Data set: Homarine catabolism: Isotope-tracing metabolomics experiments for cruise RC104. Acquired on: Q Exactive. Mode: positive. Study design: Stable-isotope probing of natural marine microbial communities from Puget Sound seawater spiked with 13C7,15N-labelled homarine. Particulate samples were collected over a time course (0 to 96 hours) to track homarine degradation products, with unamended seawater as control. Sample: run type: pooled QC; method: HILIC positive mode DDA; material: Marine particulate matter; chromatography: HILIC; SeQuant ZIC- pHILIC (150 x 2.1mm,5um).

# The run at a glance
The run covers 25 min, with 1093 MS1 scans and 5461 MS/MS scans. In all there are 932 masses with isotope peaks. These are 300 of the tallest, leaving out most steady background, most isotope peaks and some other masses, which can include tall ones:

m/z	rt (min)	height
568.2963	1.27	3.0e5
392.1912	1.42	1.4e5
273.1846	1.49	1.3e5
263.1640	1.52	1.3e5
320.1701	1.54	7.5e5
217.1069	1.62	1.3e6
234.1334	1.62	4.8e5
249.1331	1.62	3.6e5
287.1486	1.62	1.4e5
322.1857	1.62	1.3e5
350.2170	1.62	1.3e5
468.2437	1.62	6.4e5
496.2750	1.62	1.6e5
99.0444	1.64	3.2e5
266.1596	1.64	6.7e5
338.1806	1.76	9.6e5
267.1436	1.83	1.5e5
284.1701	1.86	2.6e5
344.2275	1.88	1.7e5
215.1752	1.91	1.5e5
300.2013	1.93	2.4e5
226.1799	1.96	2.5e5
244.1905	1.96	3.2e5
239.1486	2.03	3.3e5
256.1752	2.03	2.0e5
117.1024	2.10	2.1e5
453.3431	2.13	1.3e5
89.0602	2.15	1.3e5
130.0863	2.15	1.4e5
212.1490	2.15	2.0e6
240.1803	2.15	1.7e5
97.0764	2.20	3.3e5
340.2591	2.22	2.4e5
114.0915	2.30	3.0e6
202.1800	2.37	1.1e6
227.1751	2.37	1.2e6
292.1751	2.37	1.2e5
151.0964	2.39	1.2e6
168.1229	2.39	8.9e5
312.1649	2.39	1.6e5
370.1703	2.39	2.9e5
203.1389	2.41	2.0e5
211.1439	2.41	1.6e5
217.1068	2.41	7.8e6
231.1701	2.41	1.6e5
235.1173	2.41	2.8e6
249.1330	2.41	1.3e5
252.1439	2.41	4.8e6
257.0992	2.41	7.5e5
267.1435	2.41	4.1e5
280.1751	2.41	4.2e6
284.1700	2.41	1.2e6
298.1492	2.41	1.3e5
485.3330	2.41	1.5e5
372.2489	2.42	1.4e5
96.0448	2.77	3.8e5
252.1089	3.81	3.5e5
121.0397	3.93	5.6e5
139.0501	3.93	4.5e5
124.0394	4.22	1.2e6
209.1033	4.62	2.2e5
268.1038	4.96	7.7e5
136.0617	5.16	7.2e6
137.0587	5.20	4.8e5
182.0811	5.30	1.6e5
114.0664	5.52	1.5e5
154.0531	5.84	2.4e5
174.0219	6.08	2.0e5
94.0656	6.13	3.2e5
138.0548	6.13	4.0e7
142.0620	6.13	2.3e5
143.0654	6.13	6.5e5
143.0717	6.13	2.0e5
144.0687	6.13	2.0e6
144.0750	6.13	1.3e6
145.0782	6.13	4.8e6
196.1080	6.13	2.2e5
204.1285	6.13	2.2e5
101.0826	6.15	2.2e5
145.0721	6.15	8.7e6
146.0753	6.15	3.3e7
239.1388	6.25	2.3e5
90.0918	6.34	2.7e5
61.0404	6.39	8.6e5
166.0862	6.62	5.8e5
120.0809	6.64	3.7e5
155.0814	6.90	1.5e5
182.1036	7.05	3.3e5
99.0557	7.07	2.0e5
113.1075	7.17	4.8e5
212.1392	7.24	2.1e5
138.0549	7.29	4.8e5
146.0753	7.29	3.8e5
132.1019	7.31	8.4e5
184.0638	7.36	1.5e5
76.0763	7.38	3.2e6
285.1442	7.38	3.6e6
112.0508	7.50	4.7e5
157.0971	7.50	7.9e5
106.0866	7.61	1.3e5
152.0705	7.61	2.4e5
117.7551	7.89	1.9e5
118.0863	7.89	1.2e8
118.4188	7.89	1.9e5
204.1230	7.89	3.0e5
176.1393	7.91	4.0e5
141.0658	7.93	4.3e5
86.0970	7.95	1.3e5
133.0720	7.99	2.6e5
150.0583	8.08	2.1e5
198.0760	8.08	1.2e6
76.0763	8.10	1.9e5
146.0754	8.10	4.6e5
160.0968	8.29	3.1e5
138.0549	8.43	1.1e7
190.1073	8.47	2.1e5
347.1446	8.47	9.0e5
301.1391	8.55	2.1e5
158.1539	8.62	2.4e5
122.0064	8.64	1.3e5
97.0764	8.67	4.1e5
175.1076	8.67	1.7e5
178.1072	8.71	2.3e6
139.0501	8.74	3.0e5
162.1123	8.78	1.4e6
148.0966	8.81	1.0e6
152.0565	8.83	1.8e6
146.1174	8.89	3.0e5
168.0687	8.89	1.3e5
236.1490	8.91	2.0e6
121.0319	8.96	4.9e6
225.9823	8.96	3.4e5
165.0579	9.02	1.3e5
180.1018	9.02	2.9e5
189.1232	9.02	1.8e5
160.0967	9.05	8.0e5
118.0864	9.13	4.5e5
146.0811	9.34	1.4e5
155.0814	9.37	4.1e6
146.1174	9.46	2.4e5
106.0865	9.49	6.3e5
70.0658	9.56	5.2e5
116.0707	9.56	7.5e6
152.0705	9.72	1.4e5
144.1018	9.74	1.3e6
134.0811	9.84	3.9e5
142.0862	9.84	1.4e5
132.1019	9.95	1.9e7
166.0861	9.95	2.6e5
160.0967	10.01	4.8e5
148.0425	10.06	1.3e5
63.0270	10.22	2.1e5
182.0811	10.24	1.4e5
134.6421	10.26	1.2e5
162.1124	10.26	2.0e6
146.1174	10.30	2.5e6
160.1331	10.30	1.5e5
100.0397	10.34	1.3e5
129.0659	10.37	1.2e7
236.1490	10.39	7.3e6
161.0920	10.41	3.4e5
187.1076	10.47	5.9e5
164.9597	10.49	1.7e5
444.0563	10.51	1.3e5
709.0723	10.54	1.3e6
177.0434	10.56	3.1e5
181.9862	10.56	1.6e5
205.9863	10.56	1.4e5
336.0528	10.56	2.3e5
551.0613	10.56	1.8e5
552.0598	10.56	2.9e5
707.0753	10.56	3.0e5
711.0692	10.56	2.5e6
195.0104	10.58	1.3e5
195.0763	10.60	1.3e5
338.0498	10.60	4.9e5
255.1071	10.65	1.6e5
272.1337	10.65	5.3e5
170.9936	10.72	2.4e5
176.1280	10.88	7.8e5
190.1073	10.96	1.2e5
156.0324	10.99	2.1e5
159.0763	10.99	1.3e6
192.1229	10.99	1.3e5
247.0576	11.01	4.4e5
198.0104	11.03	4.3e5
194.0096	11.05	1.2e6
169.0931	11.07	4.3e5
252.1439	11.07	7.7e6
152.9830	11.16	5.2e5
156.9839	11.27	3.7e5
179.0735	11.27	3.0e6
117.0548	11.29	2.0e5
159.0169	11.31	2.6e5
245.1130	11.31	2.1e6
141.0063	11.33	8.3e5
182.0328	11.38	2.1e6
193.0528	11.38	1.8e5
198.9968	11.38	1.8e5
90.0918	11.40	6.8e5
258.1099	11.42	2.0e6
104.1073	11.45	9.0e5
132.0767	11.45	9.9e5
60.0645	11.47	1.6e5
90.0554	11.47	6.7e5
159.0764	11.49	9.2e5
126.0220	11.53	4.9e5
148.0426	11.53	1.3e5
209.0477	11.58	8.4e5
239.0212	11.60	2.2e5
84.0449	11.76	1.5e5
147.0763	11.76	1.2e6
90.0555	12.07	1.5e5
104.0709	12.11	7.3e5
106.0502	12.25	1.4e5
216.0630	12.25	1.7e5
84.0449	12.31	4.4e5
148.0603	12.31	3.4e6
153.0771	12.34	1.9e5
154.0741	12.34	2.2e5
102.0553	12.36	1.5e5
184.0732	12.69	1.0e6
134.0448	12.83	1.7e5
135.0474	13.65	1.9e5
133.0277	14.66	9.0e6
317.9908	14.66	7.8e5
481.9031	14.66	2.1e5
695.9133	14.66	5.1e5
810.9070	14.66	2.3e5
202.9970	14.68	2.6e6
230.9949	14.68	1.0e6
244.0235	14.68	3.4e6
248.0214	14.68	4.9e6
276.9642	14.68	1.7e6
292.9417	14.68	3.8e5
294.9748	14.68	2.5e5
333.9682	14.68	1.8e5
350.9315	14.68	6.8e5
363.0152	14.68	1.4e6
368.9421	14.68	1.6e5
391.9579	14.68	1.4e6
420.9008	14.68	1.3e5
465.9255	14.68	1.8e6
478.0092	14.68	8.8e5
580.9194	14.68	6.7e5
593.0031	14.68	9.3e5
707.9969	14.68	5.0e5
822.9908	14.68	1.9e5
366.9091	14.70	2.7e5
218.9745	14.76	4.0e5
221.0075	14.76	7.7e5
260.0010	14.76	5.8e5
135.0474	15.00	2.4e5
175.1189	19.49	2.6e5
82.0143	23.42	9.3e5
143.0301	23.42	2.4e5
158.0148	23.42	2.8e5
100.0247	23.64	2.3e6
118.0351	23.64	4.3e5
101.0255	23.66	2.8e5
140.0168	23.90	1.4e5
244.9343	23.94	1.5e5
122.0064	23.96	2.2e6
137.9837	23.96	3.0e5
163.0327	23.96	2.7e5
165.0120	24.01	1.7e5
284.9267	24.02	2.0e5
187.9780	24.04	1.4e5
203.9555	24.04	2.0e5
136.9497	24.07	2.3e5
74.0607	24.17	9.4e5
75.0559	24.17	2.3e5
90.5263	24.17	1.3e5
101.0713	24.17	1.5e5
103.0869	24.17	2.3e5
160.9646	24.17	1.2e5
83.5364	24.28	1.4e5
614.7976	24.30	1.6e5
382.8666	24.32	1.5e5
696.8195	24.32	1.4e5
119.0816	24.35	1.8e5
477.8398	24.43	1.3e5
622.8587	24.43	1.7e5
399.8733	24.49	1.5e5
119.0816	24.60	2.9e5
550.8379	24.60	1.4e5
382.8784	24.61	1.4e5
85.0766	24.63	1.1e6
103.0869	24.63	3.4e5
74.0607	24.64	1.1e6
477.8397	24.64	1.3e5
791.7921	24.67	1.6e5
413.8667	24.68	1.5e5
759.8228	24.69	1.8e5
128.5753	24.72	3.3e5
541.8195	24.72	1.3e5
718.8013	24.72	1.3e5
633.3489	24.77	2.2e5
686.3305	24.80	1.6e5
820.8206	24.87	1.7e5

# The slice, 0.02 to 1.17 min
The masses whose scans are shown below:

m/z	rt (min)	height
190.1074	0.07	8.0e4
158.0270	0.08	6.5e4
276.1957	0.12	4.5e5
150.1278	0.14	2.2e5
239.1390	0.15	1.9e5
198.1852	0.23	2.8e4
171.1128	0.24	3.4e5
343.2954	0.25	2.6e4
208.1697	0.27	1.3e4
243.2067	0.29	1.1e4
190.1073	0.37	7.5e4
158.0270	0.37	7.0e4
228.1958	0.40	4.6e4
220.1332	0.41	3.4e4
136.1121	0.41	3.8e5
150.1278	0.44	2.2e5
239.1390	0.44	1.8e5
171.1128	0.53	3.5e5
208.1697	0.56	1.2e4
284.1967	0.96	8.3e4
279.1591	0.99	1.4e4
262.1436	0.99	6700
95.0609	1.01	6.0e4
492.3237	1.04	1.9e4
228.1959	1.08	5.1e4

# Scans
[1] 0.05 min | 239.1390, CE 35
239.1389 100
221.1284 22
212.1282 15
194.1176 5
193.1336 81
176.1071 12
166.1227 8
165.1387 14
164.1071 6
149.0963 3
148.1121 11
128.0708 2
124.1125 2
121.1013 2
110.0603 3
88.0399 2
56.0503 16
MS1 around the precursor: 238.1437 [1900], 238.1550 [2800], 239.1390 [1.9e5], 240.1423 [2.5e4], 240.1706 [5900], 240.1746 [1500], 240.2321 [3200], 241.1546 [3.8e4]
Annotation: Ion formula C12H19N2O3+; adduct and structure open. Likely class: Carboxylic acids and derivatives.
Peak formulas, by exact mass: 239.1389 C12H19N2O3+ (precursor); 221.1284 C12H17N2O2+ (loss of H2O); 212.1282 C11H18NO3+ (loss of HCN); 194.1176 C11H16NO2+ (loss of CH3NO); 193.1336 C11H17N2O+ (loss of CH2O2); 176.1071 C11H14NO+ (loss of CH5NO2); 166.1227 C10H16NO+ (loss of C2H3NO2); 165.1387 C10H17N2+ (loss of C2H2O3); 164.1071 C10H14NO+ (loss of C2H5NO2); 149.0963 C10H13O+ (loss of C2H6N2O2); 148.1121 C10H14N+ (loss of C2H5NO3); 110.0603 C6H8NO+; 56.0503 C3H6N+

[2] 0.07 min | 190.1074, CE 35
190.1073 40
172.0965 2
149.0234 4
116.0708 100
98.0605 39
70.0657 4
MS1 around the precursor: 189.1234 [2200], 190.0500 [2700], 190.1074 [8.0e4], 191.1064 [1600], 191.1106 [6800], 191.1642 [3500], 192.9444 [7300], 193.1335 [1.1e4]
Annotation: Ion formula C8H16NO4+; adduct and structure open. Likely class: Carboxylic acids and derivatives.
Peak formulas, by exact mass: 190.1073 C8H16NO4+ (precursor); 116.0708 C5H10NO2+ (loss of C3H6O2); 98.0605 C5H8NO+ (loss of C3H8O3)

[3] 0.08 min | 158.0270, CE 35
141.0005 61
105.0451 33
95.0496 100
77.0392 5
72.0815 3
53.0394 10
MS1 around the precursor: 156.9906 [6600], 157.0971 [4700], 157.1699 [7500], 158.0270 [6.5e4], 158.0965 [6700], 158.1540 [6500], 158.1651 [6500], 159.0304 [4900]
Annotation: Ion formula C6H8NO2S+; adduct and structure open. Likely class: Benzene and substituted derivatives.
Peak formulas, by exact mass: 141.0005 C6H5O2S+ (loss of NH3); 95.0496 C6H7O+ (loss of HNOS); 77.0392 C6H5+ (loss of H3NO2S); 53.0394 C4H5+

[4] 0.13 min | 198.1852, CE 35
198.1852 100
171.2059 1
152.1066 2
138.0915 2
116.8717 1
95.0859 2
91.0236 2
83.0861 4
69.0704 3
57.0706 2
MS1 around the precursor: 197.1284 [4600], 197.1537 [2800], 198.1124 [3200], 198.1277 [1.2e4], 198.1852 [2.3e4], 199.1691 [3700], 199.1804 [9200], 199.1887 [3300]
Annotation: Ion formula C12H24NO+; adduct and structure open.
Peak formulas, by exact mass: 198.1852 C12H24NO+ (precursor); 95.0859 C7H11+; 83.0861 C6H11+; 69.0704 C5H9+; 57.0706 C4H9+

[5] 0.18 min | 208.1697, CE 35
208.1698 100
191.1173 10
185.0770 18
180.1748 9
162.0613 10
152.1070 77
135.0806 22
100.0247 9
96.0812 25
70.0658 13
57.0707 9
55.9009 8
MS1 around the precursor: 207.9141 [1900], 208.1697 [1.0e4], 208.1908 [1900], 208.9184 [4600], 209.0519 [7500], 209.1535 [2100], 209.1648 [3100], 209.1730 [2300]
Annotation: Ion formula C13H22NO+; adduct and structure open.
Peak formulas, by exact mass: 208.1698 C13H22NO+ (precursor); 180.1748 C12H22N+ (loss of CO); 152.1070 C9H14NO+ (loss of C4H8); 135.0806 C9H11O+ (loss of C4H11N); 96.0812 C6H10N+; 70.0658 C4H8N+; 57.0707 C4H9+
Candidates for C13H21NO [M+H]+, with the chance of each: 0.13 4-[2-(tert-butylamino)ethyl]-2-methylphenol, Cc1cc(CCNC(C)(C)C)ccc1O; 0.06 4-[3-(tert-butylamino)propyl]phenol, CC(C)(C)NCCCc1ccc(O)cc1; 0.81 other

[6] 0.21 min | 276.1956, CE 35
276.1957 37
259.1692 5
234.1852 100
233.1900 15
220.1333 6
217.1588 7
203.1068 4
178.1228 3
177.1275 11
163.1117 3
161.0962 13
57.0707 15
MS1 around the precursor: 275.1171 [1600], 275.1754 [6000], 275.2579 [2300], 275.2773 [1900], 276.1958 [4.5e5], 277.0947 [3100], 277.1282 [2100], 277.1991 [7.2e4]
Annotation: Ion formula C17H26NO2+; adduct and structure open.
Peak formulas, by exact mass: 276.1957 C17H26NO2+ (precursor); 259.1692 C17H23O2+ (loss of NH3); 234.1852 C15H24NO+ (loss of C2H2O); 233.1900 C16H25O+ (loss of HNCO); 220.1333 C13H18NO2+ (loss of C4H8); 217.1588 C15H21O+ (loss of C2H5NO); 177.1275 C12H17O+ (loss of C5H9NO); 161.0962 C11H13O+; 57.0707 C4H9+
Candidates for C17H25NO2 [M+H]+, with the chance of each: 0.10 CC(C)(C)c1cc(C2CC(=O)N2)cc(C(C)(C)C)c1O (in silico); 0.03 3-(3,5-ditert-butyl-2-hydroxyphenyl)prop-2-enamide, CC(C)(C)c1cc(C=CC(N)=O)c(O)c(C(C)(C)C)c1; 0.87 other

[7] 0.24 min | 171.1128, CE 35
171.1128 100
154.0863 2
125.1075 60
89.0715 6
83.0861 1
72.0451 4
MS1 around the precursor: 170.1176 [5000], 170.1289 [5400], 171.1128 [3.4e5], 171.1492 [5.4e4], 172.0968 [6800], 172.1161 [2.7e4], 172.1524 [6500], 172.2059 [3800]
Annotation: Ion C8H15N2O2+, likely [M+H]+ of C8H14N2O2; structure open. Likely class: Carboxylic acids and derivatives.
Peak formulas, by exact mass: 171.1128 C8H15N2O2+ (precursor); 125.1075 C7H13N2+ (loss of CH2O2); 89.0715 C3H9N2O+ (loss of C5H6O); 72.0451 C3H6NO+ (loss of C5H9NO)

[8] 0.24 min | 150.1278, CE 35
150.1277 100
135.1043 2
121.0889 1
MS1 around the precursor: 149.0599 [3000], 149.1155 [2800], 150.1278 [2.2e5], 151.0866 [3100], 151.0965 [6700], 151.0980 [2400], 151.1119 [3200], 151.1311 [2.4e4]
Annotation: Ion formula C10H16N+; adduct and structure open.
Peak formulas, by exact mass: 150.1277 C10H16N+ (precursor); 135.1043 C9H13N+•; 121.0889 C8H11N+•

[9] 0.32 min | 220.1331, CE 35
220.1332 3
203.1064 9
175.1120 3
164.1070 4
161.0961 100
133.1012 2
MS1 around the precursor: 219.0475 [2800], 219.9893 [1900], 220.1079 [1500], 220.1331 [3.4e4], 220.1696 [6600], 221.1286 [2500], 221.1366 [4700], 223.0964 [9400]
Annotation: Ion formula C13H18NO2+; adduct and structure open.
Peak formulas, by exact mass: 220.1332 C13H18NO2+ (precursor); 203.1064 C13H15O2+ (loss of NH3); 161.0961 C11H13O+ (loss of C2H5NO)

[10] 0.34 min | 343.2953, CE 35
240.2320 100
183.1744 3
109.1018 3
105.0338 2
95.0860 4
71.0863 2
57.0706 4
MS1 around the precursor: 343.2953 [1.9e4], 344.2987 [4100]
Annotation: Lauramidopropyl betaine, C19H39N2O3, [M]+, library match (level 2). SMILES CCCCCCCCCCCC(=O)NCCC[N+](C)(C)CC(=O)O Chain, branch and double-bond positions are not determined. (Carboxylic acids and derivatives).
Peak formulas, by exact mass: 240.2320 C15H30NO+; 109.1018 C8H13+; 95.0860 C7H11+; 71.0863 C5H11+; 57.0706 C4H9+

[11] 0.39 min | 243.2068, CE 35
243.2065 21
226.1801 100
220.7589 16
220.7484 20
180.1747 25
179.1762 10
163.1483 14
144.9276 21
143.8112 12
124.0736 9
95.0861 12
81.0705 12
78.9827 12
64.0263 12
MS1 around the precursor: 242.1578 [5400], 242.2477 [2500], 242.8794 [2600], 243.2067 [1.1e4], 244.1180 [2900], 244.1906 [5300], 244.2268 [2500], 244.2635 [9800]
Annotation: Ion formula C13H27N2O2+; adduct and structure open.
Peak formulas, by exact mass: 243.2065 C13H27N2O2+ (precursor); 226.1801 C13H24NO2+ (loss of NH3); 180.1747 C12H22N+ (loss of CH5NO2); 163.1483 C12H19+; 95.0861 C7H11+; 81.0705 C6H9+

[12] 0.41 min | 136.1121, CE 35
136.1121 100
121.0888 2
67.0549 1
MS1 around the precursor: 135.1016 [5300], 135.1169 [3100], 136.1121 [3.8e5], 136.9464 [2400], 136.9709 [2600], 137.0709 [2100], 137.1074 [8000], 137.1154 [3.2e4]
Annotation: Ion formula C9H14N+; adduct and structure open.
Peak formulas, by exact mass: 136.1121 C9H14N+ (precursor); 121.0888 C8H11N+•; 67.0549 C5H7+ (loss of C4H7N)

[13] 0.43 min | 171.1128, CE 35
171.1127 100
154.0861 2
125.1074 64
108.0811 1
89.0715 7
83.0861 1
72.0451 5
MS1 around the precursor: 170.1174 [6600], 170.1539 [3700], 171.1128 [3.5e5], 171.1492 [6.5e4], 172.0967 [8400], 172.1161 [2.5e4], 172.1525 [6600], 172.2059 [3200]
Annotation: Ion C8H15N2O2+, likely [M+H]+ of C8H14N2O2; structure open. Likely class: Carboxylic acids and derivatives.
Peak formulas, by exact mass: 171.1127 C8H15N2O2+ (precursor); 125.1074 C7H13N2+ (loss of CH2O2); 89.0715 C3H9N2O+ (loss of C5H6O); 72.0451 C3H6NO+ (loss of C5H9NO)

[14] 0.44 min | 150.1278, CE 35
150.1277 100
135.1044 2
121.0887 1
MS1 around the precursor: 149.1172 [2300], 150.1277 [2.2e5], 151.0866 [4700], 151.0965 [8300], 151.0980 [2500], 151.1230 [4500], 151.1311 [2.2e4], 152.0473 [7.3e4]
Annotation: Ion formula C10H16N+; adduct and structure open.
Peak formulas, by exact mass: 150.1277 C10H16N+ (precursor); 135.1044 C9H13N+•; 121.0887 C8H11N+•

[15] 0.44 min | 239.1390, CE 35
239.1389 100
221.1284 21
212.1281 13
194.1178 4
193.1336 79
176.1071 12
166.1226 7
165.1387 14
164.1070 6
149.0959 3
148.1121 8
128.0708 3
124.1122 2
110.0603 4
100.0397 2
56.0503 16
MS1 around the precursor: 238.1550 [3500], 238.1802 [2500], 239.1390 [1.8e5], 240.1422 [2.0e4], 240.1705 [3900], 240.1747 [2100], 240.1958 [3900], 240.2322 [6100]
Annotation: Ion formula C12H19N2O3+; adduct and structure open. Likely class: Carboxylic acids and derivatives.
Peak formulas, by exact mass: 239.1389 C12H19N2O3+ (precursor); 221.1284 C12H17N2O2+ (loss of H2O); 212.1281 C11H18NO3+ (loss of HCN); 194.1178 C11H16NO2+ (loss of CH3NO); 193.1336 C11H17N2O+ (loss of CH2O2); 176.1071 C11H14NO+ (loss of CH5NO2); 166.1226 C10H16NO+ (loss of C2H3NO2); 165.1387 C10H17N2+ (loss of C2H2O3); 164.1070 C10H14NO+ (loss of C2H5NO2); 148.1121 C10H14N+ (loss of C2H5NO3); 110.0603 C6H8NO+; 56.0503 C3H6N+

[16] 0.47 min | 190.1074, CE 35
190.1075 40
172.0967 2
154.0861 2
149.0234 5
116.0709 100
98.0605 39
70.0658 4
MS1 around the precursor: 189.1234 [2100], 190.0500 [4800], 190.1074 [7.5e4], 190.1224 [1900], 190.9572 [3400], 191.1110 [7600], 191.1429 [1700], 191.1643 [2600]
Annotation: Ion formula C8H16NO4+; adduct and structure open. Likely class: Carboxylic acids and derivatives.
Peak formulas, by exact mass: 190.1075 C8H16NO4+ (precursor); 116.0709 C5H10NO2+ (loss of C3H6O2); 98.0605 C5H8NO+ (loss of C3H8O3)

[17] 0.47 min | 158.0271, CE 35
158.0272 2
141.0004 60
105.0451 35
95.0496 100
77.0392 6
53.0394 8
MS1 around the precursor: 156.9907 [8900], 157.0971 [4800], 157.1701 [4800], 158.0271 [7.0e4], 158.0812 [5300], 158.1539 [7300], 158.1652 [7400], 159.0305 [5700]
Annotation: Putatively Benzenesulfonamide (C6H7NO2S, [M+H]+): N=S(=O)(O)c1ccccc1.
Peak formulas, by exact mass: 158.0272 C6H8NO2S+ (precursor); 141.0004 C6H5O2S+ (loss of NH3); 95.0496 C6H7O+ (loss of HNOS); 77.0392 C6H5+ phenyl; 53.0394 C4H5+

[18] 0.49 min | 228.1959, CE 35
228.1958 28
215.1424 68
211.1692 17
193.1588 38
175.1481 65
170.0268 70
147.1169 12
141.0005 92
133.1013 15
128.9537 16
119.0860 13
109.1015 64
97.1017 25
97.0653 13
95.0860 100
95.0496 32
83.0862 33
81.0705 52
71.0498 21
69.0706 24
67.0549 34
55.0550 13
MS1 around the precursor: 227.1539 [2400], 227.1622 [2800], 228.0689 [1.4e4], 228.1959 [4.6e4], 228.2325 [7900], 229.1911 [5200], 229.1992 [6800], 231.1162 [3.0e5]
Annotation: Ion formula C13H26NO2+; adduct and structure open.
Peak formulas, by exact mass: 228.1958 C13H26NO2+ (precursor); 211.1692 C13H23O2+ (loss of NH3); 193.1588 C13H21O+ (loss of H2O + NH3); 175.1481 C13H19+ (loss of 2 H2O + NH3); 147.1169 C11H15+; 133.1013 C10H13+; 119.0860 C9H11+; 109.1015 C8H13+; 97.1017 C7H13+; 97.0653 C6H9O+; 95.0860 C7H11+; 95.0496 C6H7O+; 83.0862 C6H11+; 81.0705 C6H9+; 71.0498 C4H7O+; 69.0706 C5H9+; 67.0549 C5H7+; 55.0550 C4H7+

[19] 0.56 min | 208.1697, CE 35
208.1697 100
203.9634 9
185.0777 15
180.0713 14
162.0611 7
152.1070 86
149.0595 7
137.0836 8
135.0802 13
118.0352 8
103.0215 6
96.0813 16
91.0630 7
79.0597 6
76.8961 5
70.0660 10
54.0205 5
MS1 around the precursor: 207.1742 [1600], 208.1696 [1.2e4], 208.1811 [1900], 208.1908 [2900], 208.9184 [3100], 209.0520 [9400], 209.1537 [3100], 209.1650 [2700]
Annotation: Tentative composition C13H22NO+. The call may need more than this one scan.
Peak formulas, by exact mass: 208.1697 C13H22NO+ (precursor); 152.1070 C9H14NO+ (loss of C4H8); 135.0802 C9H11O+ (loss of C4H11N); 96.0813 C6H10N+; 70.0660 C4H8N+
Candidates for C13H21NO [M+H]+, with the chance of each: 0.12 4-[2-(tert-butylamino)ethyl]-2-methylphenol, Cc1cc(CCNC(C)(C)C)ccc1O; 0.88 other

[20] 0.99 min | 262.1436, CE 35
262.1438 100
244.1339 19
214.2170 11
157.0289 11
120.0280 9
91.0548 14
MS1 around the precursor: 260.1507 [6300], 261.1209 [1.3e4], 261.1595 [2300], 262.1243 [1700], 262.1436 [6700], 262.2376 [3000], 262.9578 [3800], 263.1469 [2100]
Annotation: Tentative composition C15H20NO3+.
Peak formulas, by exact mass: 262.1438 C15H20NO3+ (precursor); 244.1339 C15H18NO2+ (loss of H2O); 91.0548 C7H7+
Candidates for C15H19NO3 [M+H]+, with the chance of each: 0.37 2-(benzylcarbamoyl)cyclohexane-1-carboxylic acid, O=C(O)C1CCCCC1C(=O)NCc1ccccc1; 0.05 O=CC1=CN2C(c3ccoc3)CCC(CO)C2CC1; 0.58 other

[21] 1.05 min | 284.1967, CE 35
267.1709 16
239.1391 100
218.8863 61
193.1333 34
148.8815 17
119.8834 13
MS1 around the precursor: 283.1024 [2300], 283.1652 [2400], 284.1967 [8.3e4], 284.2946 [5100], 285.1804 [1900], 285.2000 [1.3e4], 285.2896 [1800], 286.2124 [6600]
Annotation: Tentative composition C14H26N3O3+.
Peak formulas, by exact mass: 267.1709 C14H23N2O3+ (loss of NH3); 239.1391 C12H19N2O3+ (loss of C2H7N); 193.1333 C11H17N2O+ (loss of C3H9NO2)

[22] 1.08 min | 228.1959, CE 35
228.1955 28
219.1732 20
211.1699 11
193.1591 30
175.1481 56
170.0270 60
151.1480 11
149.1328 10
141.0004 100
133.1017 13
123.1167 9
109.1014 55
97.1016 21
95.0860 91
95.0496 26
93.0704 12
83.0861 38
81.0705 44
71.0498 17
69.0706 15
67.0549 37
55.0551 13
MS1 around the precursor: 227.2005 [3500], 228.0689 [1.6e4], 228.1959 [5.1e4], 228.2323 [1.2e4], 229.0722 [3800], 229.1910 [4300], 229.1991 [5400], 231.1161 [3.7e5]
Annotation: Ion formula C13H26NO2+; adduct and structure open.
Peak formulas, by exact mass: 228.1955 C13H26NO2+ (precursor); 211.1699 C13H23O2+ (loss of NH3); 193.1591 C13H21O+ (loss of H2O + NH3); 175.1481 C13H19+ (loss of 2 H2O + NH3); 151.1480 C11H19+ (loss of C2H7NO2); 149.1328 C11H17+; 133.1017 C10H13+; 123.1167 C9H15+; 109.1014 C8H13+; 97.1016 C7H13+; 95.0860 C7H11+; 95.0496 C6H7O+; 93.0704 C7H9+; 83.0861 C6H11+; 81.0705 C6H9+; 71.0498 C4H7O+; 69.0706 C5H9+; 67.0549 C5H7+; 55.0551 C4H7+

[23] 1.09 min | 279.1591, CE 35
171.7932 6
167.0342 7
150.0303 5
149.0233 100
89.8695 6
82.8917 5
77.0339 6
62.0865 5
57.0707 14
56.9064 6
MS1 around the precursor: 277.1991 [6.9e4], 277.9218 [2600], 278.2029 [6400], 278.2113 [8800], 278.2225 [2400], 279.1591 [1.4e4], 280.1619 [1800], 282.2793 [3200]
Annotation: Ion C16H23O4+, likely [M+H]+ of C16H22O4; structure open. Likely class: Benzene and substituted derivatives. A better scan would help confirm this.
Peak formulas, by exact mass: 167.0342 C8H7O4+; 149.0233 C8H5O3+; 57.0707 C4H9+
Candidates for C16H22O4 [M+H]+, with the chance of each: 0.36 Dibutyl phthalate, CCCCOC(=O)c1ccccc1C(=O)OCCCC; 0.09 Diisobutyl phthalate, CC(C)COC(=O)c1ccccc1C(=O)OCC(C)C; 0.05 MEHP, CCCCC(CC)COC(=O)c1ccccc1C(=O)O; 0.05 Octyl hydrogen phthalate, CCCCCCCCOC(=O)c1ccccc1C(=O)O; 0.45 other

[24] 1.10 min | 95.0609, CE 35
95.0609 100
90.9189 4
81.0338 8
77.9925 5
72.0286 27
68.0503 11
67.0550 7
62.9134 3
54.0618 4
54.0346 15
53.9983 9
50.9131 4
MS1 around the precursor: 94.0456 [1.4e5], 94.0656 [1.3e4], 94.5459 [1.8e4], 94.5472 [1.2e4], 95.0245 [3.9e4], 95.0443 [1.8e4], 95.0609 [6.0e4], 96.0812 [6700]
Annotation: Precursor loses HCN to 68.0503. The spectrum may be mixed.

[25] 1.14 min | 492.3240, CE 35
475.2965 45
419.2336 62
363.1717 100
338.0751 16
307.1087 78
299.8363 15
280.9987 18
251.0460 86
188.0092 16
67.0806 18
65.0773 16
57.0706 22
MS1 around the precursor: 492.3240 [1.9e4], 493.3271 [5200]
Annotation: Ion formula C28H47NO4P+; adduct and structure open.

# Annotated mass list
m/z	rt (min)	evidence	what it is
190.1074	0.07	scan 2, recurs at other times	C8H16NO4+ (perhaps background, or a peak's tail)
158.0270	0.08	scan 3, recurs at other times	C6H8NO2S+ (perhaps background, or a peak's tail)
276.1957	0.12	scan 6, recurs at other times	C17H26NO2+ (perhaps background, or a peak's tail)
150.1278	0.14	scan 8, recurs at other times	C10H16N+ (perhaps background, or a peak's tail)
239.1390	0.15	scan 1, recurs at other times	C12H19N2O3+ (perhaps background, or a peak's tail)
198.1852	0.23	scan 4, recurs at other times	C12H24NO+ (perhaps background, or a peak's tail)
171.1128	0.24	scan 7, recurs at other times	probably C8H14N2O2 [M+H]+ (perhaps background, or a peak's tail)
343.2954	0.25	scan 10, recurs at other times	putatively Lauramidopropyl betaine or an isomer, C19H39N2O3 [M]+, usually a lab contaminant (perhaps background, or a peak's tail)
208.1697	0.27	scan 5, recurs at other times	C13H22NO+ (perhaps background, or a peak's tail)
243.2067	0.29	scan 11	C13H27N2O2+
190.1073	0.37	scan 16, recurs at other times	C8H16NO4+ (perhaps background, or a peak's tail)
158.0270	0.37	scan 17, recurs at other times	putatively Benzenesulfonamide, C6H7NO2S [M+H]+ (perhaps background, or a peak's tail)
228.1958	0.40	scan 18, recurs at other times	C13H26NO2+ (perhaps background, or a peak's tail)
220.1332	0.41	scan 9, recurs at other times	C13H18NO2+ (perhaps background, or a peak's tail)
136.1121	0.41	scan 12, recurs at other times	C9H14N+ (perhaps background, or a peak's tail)
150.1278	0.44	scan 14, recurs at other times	C10H16N+ (perhaps background, or a peak's tail)
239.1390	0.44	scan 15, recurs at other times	C12H19N2O3+ (perhaps background, or a peak's tail)
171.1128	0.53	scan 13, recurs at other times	probably C8H14N2O2 [M+H]+ (perhaps background, or a peak's tail)
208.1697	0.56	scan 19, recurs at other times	tentatively C13H22NO+ (perhaps background, or a peak's tail)
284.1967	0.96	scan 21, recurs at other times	tentatively C14H26N3O3+ (perhaps background, or a peak's tail)
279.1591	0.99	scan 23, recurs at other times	probably C16H22O4 [M+H]+ (perhaps background, or a peak's tail)
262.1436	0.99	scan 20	tentatively C15H20NO3+
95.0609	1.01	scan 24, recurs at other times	unlabelled (perhaps background, or a peak's tail)
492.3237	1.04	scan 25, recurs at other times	probably C28H47NO4P+ (perhaps background, or a peak's tail)
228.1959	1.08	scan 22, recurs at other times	C13H26NO2+ (perhaps background, or a peak's tail)